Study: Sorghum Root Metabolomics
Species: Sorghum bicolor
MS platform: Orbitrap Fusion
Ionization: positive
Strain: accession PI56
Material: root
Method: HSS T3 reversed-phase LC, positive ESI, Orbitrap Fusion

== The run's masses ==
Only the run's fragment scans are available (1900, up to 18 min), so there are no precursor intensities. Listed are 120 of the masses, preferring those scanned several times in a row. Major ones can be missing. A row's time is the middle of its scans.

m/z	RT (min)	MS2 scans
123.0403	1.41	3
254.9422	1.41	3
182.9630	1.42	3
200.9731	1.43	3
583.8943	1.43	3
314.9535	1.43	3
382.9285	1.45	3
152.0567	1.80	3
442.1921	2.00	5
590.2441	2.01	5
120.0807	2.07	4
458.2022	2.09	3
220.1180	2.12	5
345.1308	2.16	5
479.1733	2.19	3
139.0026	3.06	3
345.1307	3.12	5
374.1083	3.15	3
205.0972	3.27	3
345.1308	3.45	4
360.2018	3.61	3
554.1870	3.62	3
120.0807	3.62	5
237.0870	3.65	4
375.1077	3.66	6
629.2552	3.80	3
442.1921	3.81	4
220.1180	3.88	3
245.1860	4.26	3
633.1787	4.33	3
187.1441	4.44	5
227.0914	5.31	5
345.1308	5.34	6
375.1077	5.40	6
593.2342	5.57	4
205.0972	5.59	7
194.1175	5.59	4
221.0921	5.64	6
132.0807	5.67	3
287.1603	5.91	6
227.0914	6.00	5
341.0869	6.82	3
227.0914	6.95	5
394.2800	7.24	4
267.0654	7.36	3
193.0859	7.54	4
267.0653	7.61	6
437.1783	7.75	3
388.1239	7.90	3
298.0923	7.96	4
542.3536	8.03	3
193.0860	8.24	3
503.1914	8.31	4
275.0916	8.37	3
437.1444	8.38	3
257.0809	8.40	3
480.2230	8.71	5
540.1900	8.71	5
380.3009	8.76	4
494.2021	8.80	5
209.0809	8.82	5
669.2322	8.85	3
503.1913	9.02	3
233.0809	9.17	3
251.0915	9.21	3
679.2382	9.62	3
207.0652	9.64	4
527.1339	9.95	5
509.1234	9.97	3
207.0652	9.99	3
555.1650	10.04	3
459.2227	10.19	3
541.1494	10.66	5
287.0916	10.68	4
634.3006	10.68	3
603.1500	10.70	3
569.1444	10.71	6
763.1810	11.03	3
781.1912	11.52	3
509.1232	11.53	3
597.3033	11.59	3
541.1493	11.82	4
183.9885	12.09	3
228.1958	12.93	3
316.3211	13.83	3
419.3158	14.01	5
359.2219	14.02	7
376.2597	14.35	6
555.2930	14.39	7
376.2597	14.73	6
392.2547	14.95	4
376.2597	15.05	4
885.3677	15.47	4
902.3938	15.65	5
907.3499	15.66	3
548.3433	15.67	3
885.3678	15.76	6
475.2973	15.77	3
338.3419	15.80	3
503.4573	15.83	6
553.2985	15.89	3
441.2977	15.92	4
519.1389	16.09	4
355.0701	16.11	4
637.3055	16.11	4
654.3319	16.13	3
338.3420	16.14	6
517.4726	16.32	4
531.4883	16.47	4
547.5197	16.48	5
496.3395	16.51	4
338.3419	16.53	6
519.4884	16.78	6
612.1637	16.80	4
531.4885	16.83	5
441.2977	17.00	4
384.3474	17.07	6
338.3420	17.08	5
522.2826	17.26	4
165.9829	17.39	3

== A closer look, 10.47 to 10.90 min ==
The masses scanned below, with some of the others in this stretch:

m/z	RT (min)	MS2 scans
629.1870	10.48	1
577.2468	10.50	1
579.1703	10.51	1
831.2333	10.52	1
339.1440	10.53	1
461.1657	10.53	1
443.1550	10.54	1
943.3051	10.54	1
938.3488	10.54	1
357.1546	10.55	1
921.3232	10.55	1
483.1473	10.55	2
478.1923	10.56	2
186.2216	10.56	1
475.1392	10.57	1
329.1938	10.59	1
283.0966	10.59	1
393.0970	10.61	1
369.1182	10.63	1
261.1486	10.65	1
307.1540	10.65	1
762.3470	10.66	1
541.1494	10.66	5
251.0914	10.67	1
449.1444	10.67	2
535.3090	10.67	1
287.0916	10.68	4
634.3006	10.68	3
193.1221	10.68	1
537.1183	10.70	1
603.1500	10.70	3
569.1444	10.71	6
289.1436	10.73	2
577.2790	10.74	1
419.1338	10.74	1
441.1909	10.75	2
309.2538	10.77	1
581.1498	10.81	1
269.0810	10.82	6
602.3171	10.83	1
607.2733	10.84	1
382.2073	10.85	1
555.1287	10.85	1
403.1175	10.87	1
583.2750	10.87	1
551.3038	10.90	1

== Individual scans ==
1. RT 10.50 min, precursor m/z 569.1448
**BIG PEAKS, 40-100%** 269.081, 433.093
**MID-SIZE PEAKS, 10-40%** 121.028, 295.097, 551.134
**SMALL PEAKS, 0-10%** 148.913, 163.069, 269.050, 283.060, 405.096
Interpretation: Best ion formula, uncertain: C32H25O10+.
Annotated peaks: 121.028: C7H5O2+; 269.050: C8H13O10+; 269.081: C16H13O4+; 283.060: C16H11O5+; 405.096: C23H17O7+ loss of C9H8O3

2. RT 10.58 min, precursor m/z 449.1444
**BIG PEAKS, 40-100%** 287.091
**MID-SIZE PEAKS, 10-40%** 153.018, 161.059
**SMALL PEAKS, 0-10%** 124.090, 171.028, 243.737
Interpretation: [M+H]+ of C22H24O10; probably Isosakuranin, COc1ccc(C2CC(=O)c3c(O)cc(OC4OC(CO)C(O)C(O)C4O)cc3O2)cc1 or a near isomer. Likely class: Flavonoids.
Annotated peaks: 153.018: C7H5O4+; 161.059: C10H9O2+; 171.028: C7H7O5+; 287.091: C16H15O5+ loss of C6H10O5
Structure candidates for C22H24O10 [M+H]+, most likely first: Isosakuranin, COc1ccc(C2CC(=O)c3c(O)cc(OC4OC(CO)C(O)C(O)C4O)cc3O2)cc1: 0.10; not listed: 0.90

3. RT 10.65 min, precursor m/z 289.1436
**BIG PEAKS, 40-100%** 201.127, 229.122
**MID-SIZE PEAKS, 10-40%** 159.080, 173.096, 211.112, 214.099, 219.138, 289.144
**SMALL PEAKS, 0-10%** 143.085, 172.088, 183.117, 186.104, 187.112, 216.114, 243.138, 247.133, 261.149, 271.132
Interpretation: Composition C17H21O4+; not identified further.
Annotated peaks: 143.085: C11H11+ loss of C6H10O4; 159.080: C11H11O+ loss of C6H10O3; 173.096: C12H13O+ loss of C5H8O3; 183.117: C14H15+ loss of C3H6O4; 187.112: C13H15O+ loss of C4H6O3; 201.127: C14H17O+ loss of C3H4O3; 211.112: C15H15O+ loss of C2H6O3; 214.099: C14H14O2+•; 219.138: C14H19O2+ loss of C3H2O2; 229.122: C15H17O2+ loss of C2H4O2; 247.133: C15H19O3+ loss of C2H2O; 271.132: C17H19O3+ loss of H2O; 289.144: precursor

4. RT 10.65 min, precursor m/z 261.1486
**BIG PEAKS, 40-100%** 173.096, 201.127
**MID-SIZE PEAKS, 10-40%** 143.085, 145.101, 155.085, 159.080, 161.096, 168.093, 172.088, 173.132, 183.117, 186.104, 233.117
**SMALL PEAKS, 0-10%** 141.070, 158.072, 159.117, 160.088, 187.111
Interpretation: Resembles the [M+H-H2O]+ spectrum of 3-(2,2-dimethyl(2H-3,4,5,6-tetrahydropyran-4-yl))-3-(4-methylphenyl)propanoic acid (Cc1ccc(C(CC(=O)O)C2CCOC(C)(C)C2)cc1, m/z 259.1693); the precursor differs by +O -CH2. That gives C16H21O3+. The scaffold is a hypothesis.
Annotated peaks: 141.070: C11H9+ loss of C5H12O3; 143.085: C11H11+ loss of C5H10O3; 145.101: C11H13+ loss of C5H8O3; 155.085: C12H11+ loss of C4H10O3; 159.080: C11H11O+ loss of C5H10O2; 159.117: C12H15+ loss of C4H6O3; 161.096: C11H13O+ loss of C5H8O2; 172.088: C12H12O+•; 173.096: C12H13O+ loss of C4H8O2; 173.132: C13H17+ loss of C3H4O3; 183.117: C14H15+ loss of C2H6O3; 186.104: C13H14O+•; 187.111: C13H15O+ loss of C3H6O2; 201.127: C14H17O+ loss of C2H4O2

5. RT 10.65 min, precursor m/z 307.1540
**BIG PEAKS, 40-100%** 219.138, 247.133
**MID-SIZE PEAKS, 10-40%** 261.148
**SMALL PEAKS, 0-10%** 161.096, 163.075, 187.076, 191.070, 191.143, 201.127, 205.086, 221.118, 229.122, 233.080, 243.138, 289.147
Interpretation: Likely formula C17H22O5 ([M+H]+, ion C17H23O5+).
Annotated peaks: 161.096: C11H13O+ loss of C6H10O4; 163.075: C10H11O2+ loss of C7H12O3; 191.070: C11H11O3+ loss of C6H12O2; 191.143: C13H19O+ loss of C4H4O4; 201.127: C14H17O+ loss of C3H6O4; 219.138: C14H19O2+ loss of C3H4O3; 233.080: C13H13O4+ loss of C4H10O; 243.138: C16H19O2+ loss of CH2O2 + H2O; 247.133: C15H19O3+ loss of C2H4O2; 261.148: C16H21O3+ loss of CH2O2

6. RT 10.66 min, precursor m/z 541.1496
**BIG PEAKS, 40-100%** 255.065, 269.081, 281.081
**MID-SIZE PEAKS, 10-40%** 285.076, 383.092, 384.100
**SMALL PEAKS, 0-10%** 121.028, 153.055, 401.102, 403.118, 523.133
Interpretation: Best ion formula, uncertain: C31H25O9+. A better scan would help confirm this.
Annotated peaks: 121.028: C7H5O2+; 255.065: C15H11O4+; 269.081: C16H13O4+; 281.081: C17H13O4+; 285.076: C16H13O5+; 401.102: C24H17O6+ loss of C7H8O3

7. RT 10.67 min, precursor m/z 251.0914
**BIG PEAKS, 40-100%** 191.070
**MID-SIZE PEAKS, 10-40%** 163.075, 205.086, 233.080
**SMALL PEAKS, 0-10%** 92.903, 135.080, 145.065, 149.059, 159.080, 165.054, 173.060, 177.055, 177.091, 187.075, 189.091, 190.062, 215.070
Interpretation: Likely formula C13H14O5 ([M+H]+, ion C13H15O5+).
Annotated peaks: 135.080: C9H11O+ loss of C4H4O4; 149.059: C9H9O2+ loss of C4H6O3; 163.075: C10H11O2+ loss of C3H4O3; 165.054: C9H9O3+ loss of C4H6O2; 173.060: C11H9O2+ loss of C2H6O3; 177.055: C10H9O3+ loss of C3H6O2; 177.091: C11H13O2+ loss of C2H2O3; 187.075: C12H11O2+ loss of CH2O2 + H2O; 191.070: C11H11O3+ loss of C2H4O2; 205.086: C12H13O3+ loss of CH2O2; 233.080: C13H13O4+ loss of H2O

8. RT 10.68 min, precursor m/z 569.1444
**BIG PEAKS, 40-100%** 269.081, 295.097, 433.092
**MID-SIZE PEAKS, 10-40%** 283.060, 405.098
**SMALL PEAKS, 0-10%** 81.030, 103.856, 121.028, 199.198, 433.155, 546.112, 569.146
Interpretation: Best ion formula, uncertain: C32H25O10+.

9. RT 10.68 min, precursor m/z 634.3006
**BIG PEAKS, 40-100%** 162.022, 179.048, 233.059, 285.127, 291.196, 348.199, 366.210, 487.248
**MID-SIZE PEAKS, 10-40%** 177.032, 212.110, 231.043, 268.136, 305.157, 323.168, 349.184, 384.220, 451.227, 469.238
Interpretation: Best ion formula, uncertain: C28H48N3O11S+.
Annotated peaks: 162.022: C5H8NO3S+; 212.110: C11H18NOS+; 268.136: C14H22NO2S+; 348.199: C20H30NO2S+; 349.184: C16H29O8+; 366.210: C16H32NO8+; 384.220: C20H34NO4S+; 451.227: C19H35N2O10+ loss of C9H13NOS; 469.238: C19H37N2O11+ loss of C9H11NS; 487.248: C26H37N3O4S+•

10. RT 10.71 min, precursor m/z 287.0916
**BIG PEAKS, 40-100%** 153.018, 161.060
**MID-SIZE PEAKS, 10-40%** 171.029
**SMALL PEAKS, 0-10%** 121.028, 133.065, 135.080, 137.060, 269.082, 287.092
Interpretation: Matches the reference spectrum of isosakuranetin. Formula C16H14O5, ion [M+H]+, structure COc1ccc(C2CC(=O)c3c(O)cc(O)cc3O2)cc1. Compound class: Phenylpropanoids and polyketides / Flavonoids.
Annotated peaks: 133.065: C9H9O+ loss of C7H6O4; 135.080: C9H11O+ loss of C7H4O4; 137.060: C8H9O2+ loss of C8H6O3; 153.018: C7H5O4+ loss of C9H10O; 161.060: C10H9O2+ loss of C6H6O3; 171.029: C7H7O5+ loss of C9H8; 287.092: precursor

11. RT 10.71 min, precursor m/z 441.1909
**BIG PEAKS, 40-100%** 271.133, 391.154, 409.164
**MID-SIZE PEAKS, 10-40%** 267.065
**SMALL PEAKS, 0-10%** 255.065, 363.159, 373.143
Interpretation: Likely formula C25H28O7 ([M+H]+, ion C25H29O7+).
Annotated peaks: 267.065: C16H11O4+ loss of C9H18O3; 271.133: C17H19O3+ loss of C8H10O4; 391.154: C24H23O5+; 409.164: C24H25O6+ loss of CH4O

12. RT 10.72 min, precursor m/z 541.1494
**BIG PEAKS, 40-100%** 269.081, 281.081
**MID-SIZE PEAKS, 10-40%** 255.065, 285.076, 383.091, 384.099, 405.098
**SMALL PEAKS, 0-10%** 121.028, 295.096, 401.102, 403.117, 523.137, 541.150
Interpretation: Best ion formula, uncertain: C31H25O9+. A better scan would help confirm this.
Annotated peaks: 121.028: C7H5O2+; 255.065: C15H11O4+; 269.081: C16H13O4+; 281.081: C17H13O4+; 285.076: C16H13O5+; 403.117: C24H19O6+ loss of C7H6O3; 541.150: precursor

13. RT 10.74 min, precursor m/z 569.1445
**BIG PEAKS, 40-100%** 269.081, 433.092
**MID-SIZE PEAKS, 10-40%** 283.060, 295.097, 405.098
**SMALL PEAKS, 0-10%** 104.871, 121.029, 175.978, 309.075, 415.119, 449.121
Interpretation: Best ion formula, uncertain: C32H25O10+.
Annotated peaks: 269.081: C16H13O4+; 283.060: C16H11O5+

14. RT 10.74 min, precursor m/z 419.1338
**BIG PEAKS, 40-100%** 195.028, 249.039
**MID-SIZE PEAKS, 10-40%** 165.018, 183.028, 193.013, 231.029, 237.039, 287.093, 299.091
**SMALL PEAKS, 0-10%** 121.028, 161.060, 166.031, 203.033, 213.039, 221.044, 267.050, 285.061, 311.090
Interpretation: Likely formula C21H22O9 ([M+H]+, ion C21H23O9+).
Annotated peaks: 161.060: C10H9O2+; 165.018: C8H5O4+; 183.028: C8H7O5+; 193.013: C9H5O5+; 195.028: C9H7O5+; 203.033: C11H7O4+; 213.039: C9H9O6+; 221.044: C11H9O5+ loss of C10H14O4; 231.029: C12H7O5+ loss of C9H16O4; 237.039: C11H9O6+ loss of C10H14O3; 249.039: C12H9O6+ loss of C9H14O3; 299.091: C17H15O5+ loss of C4H8O4; 311.090: C18H15O5+ loss of C3H8O4

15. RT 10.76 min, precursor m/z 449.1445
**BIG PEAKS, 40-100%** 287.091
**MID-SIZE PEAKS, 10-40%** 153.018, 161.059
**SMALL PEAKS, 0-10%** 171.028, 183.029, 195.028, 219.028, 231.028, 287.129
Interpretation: Level 2: Isosakuranin | C22H24O10 | [M+H]+ | COc1ccc(C2CC(=O)c3c(O)cc(OC4OC(CO)C(O)C(O)C4O)cc3O2)cc1 Regioisomers cannot be ruled out by MS2. Belongs to Phenylpropanoids and polyketides / Flavonoids.
Annotated peaks: 153.018: C7H5O4+; 161.059: C10H9O2+; 171.028: C7H7O5+; 287.091: C16H15O5+ loss of C6H10O5

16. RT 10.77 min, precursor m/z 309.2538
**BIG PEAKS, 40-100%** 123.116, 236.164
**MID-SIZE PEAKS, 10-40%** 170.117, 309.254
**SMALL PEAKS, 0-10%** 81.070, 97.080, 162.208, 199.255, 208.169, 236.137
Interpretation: Likely formula C18H32N2O2 ([M+H]+, ion C18H33N2O2+).
Annotated peaks: 123.116: C9H15+ loss of C9H18N2O2; 170.117: C9H16NO2+ loss of C9H17N; 208.169: C13H22NO+ loss of C5H11NO; 236.164: C14H22NO2+ loss of C4H11N; 309.254: precursor

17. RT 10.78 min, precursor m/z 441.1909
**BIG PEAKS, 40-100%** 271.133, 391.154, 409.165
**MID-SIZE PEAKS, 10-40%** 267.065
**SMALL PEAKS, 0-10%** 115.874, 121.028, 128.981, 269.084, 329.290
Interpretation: Likely formula C25H28O7 ([M+H]+, ion C25H29O7+).

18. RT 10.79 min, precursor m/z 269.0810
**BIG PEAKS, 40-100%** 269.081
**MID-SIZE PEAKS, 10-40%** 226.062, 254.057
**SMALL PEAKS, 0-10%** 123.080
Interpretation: Likely formula C16H12O4 ([M+H]+, ion C16H13O4+).
Annotated peaks: 226.062: C14H10O3+•; 254.057: C15H10O4+•; 269.081: precursor
Structure candidates, most likely first: Tectochrysin, COc1cc(O)c2c(=O)cc(-c3ccccc3)oc2c1 as [M+H]+: 0.27; isosakuranetin, COc1ccc(C2CC(=O)c3c(O)cc(O)cc3O2)cc1 as [M+H-H2O]+: 0.04; not listed: 0.69

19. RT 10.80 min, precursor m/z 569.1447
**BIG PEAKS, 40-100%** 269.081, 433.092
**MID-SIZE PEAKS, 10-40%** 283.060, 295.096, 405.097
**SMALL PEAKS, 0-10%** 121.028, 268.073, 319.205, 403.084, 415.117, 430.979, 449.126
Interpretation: Best ion formula, uncertain: C32H25O10+.
Annotated peaks: 121.028: C7H5O2+; 269.081: C16H13O4+; 283.060: C16H11O5+; 295.096: C18H15O4+

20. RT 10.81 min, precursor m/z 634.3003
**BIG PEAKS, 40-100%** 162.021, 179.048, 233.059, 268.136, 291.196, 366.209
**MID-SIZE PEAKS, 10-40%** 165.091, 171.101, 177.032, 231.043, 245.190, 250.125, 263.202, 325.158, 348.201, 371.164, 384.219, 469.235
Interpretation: Likely formula C28H47N3O11S ([M+H]+, ion C28H48N3O11S+). Likely class: Carboxylic acids and derivatives.
Annotated peaks: 162.021: C5H8NO3S+; 165.091: C10H13O2+; 171.101: C9H15O3+; 245.190: C17H25O+; 250.125: C14H20NOS+; 268.136: C14H22NO2S+; 291.196: C18H27O3+; 348.201: C16H30NO7+; 366.209: C20H32NO3S+; 371.164: C13H27N2O10+; 384.219: C20H34NO4S+; 469.235: C23H37N2O6S+ loss of C5H11NO5

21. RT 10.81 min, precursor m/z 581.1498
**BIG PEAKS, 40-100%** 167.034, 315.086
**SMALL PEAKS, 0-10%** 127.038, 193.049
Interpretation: Composition C26H29O15+; not identified further.
Annotated peaks: 127.038: C6H7O3+; 167.034: C8H7O4+; 193.049: C10H9O4+; 315.086: C17H15O6+

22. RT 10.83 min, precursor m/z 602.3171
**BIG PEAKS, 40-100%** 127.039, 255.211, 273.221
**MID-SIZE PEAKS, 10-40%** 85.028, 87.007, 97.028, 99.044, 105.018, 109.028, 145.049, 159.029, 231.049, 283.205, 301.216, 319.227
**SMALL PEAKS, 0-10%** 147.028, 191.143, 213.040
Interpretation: Likely formula C29H44O12 ([M+NH4]+, ion C29H48NO12+).
Annotated peaks: 85.028: C4H5O2+; 87.007: C3H3O3+; 97.028: C5H5O2+; 99.044: C5H7O2+; 105.018: C3H5O4+; 109.028: C6H5O2+; 127.039: C6H7O3+; 145.049: C6H9O4+; 147.028: C5H7O5+; 159.029: C6H7O5+; 191.143: C13H19O+; 231.049: C9H11O7+; 255.211: C19H27+; 273.221: C19H29O+; 283.205: C20H27O+

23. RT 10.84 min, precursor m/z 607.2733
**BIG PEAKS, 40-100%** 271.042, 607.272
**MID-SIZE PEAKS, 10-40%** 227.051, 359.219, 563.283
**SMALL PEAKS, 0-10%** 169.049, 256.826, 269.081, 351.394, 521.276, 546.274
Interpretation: Elutes with scan 22, and together they fit one molecule, C29H44O12, as [M+NH4]+ there and [M+Na]+ here. That would make the ion C29H44NaO12+.
Annotated peaks: 169.049: C8H9O4+; 227.051: C8H12NaO6+; 269.081: C16H13O4+; 271.042: C9H12NaO8+; 359.219: C20H32NaO4+; 607.272: precursor

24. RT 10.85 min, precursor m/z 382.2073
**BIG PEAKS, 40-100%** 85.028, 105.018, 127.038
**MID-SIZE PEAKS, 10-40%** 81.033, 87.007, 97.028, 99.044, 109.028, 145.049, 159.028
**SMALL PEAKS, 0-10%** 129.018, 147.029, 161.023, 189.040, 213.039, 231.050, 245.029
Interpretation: Likely formula C16H28O9 ([M+NH4]+, ion C16H32NO9+). Likely class: Fatty Acyls.
Annotated peaks: 81.033: C5H5O+; 85.028: C4H5O2+; 87.007: C3H3O3+; 97.028: C5H5O2+; 99.044: C5H7O2+; 105.018: C3H5O4+; 109.028: C6H5O2+; 127.038: C6H7O3+; 129.018: C5H5O4+; 145.049: C6H9O4+; 159.028: C6H7O5+

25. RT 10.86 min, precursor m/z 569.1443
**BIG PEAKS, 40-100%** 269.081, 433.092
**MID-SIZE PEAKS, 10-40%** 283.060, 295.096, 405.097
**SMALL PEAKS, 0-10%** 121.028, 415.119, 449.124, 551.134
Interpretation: Best ion formula, uncertain: C32H25O10+.
Annotated peaks: 269.081: C16H13O4+; 283.060: C16H11O5+; 295.096: C18H15O4+

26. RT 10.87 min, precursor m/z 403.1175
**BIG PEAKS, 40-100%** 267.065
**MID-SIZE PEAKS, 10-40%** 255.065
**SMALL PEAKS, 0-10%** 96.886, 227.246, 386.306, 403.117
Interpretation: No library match. Formula candidates: C24H19O6+ 0.68. The first would be C24H18O6 as [M+H]+. Under C24H19O6+: peaks explained: 267.065 C16H11O4+, 255.065 C15H11O4+.

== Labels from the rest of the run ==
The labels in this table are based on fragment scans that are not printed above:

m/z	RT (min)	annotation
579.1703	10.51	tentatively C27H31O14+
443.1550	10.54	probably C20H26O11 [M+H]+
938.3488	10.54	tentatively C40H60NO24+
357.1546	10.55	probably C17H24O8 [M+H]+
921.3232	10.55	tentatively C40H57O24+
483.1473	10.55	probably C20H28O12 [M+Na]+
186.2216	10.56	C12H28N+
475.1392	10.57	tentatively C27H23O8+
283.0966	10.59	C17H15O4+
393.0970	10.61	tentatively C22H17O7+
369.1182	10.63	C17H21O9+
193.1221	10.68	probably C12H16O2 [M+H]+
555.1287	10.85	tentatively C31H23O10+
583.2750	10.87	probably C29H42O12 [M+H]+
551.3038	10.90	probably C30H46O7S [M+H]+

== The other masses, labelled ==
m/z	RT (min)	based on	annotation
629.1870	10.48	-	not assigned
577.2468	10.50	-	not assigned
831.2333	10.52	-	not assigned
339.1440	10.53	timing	probably [M+H-H2O]+ of the molecule that gives 357.1546 (C17H24O8)
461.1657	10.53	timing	probably [M+H]+ of the molecule that gives 483.1473 (C20H28O12)
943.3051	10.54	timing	probably [2M+Na]+ of the molecule that gives 483.1473 (C20H28O12)
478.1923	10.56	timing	probably [M+NH4]+ of the molecule that gives 483.1473 (C20H28O12)
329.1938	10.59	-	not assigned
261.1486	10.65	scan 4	C16H21O3+
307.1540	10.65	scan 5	probably C17H22O5 [M+H]+
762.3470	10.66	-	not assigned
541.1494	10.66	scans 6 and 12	tentatively C31H25O9+
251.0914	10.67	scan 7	probably C13H14O5 [M+H]+
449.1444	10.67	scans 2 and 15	likely Isosakuranin or an isomer, C22H24O10 [M+H]+
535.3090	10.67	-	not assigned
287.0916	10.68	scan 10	putatively isosakuranetin, C16H14O5 [M+H]+
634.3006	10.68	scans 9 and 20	probably C28H47N3O11S [M+H]+
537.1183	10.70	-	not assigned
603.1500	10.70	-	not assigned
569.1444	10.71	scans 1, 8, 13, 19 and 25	tentatively C32H25O10+
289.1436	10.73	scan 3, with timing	probably [M+H-H2O]+ of the molecule that gives 307.1540 (C17H22O5)
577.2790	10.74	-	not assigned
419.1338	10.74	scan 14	probably C21H22O9 [M+H]+
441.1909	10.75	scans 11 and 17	probably C25H28O7 [M+H]+
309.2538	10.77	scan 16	probably C18H32N2O2 [M+H]+
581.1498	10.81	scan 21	C26H29O15+
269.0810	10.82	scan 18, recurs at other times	probably C16H12O4 [M+H]+ (perhaps background, or a peak's tail)
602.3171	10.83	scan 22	probably C29H44O12 [M+NH4]+
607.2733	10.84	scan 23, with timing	probably [M+Na]+ of the molecule that gives 602.3171 (C29H44O12)
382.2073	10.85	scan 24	probably C16H28O9 [M+NH4]+
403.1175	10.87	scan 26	not assigned

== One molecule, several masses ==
- At 10.55 min, 2 masses probably come from one molecule, C17H24O8: 357.1546 [M+H]+ and 339.1440 [M+H-H2O]+.
- At 10.55 min, 4 masses probably come from one molecule, C20H28O12: 483.1473 [M+Na]+, 461.1657 [M+H]+, 478.1923 [M+NH4]+ and 943.3051 [2M+Na]+.
- At 10.65 min, 2 masses probably come from one molecule, C17H22O5: 307.1540 [M+H]+ and 289.1436 [M+H-H2O]+.
- At 10.83 min, 2 masses probably come from one molecule, C29H44O12: 602.3171 [M+NH4]+ and 607.2733 [M+Na]+.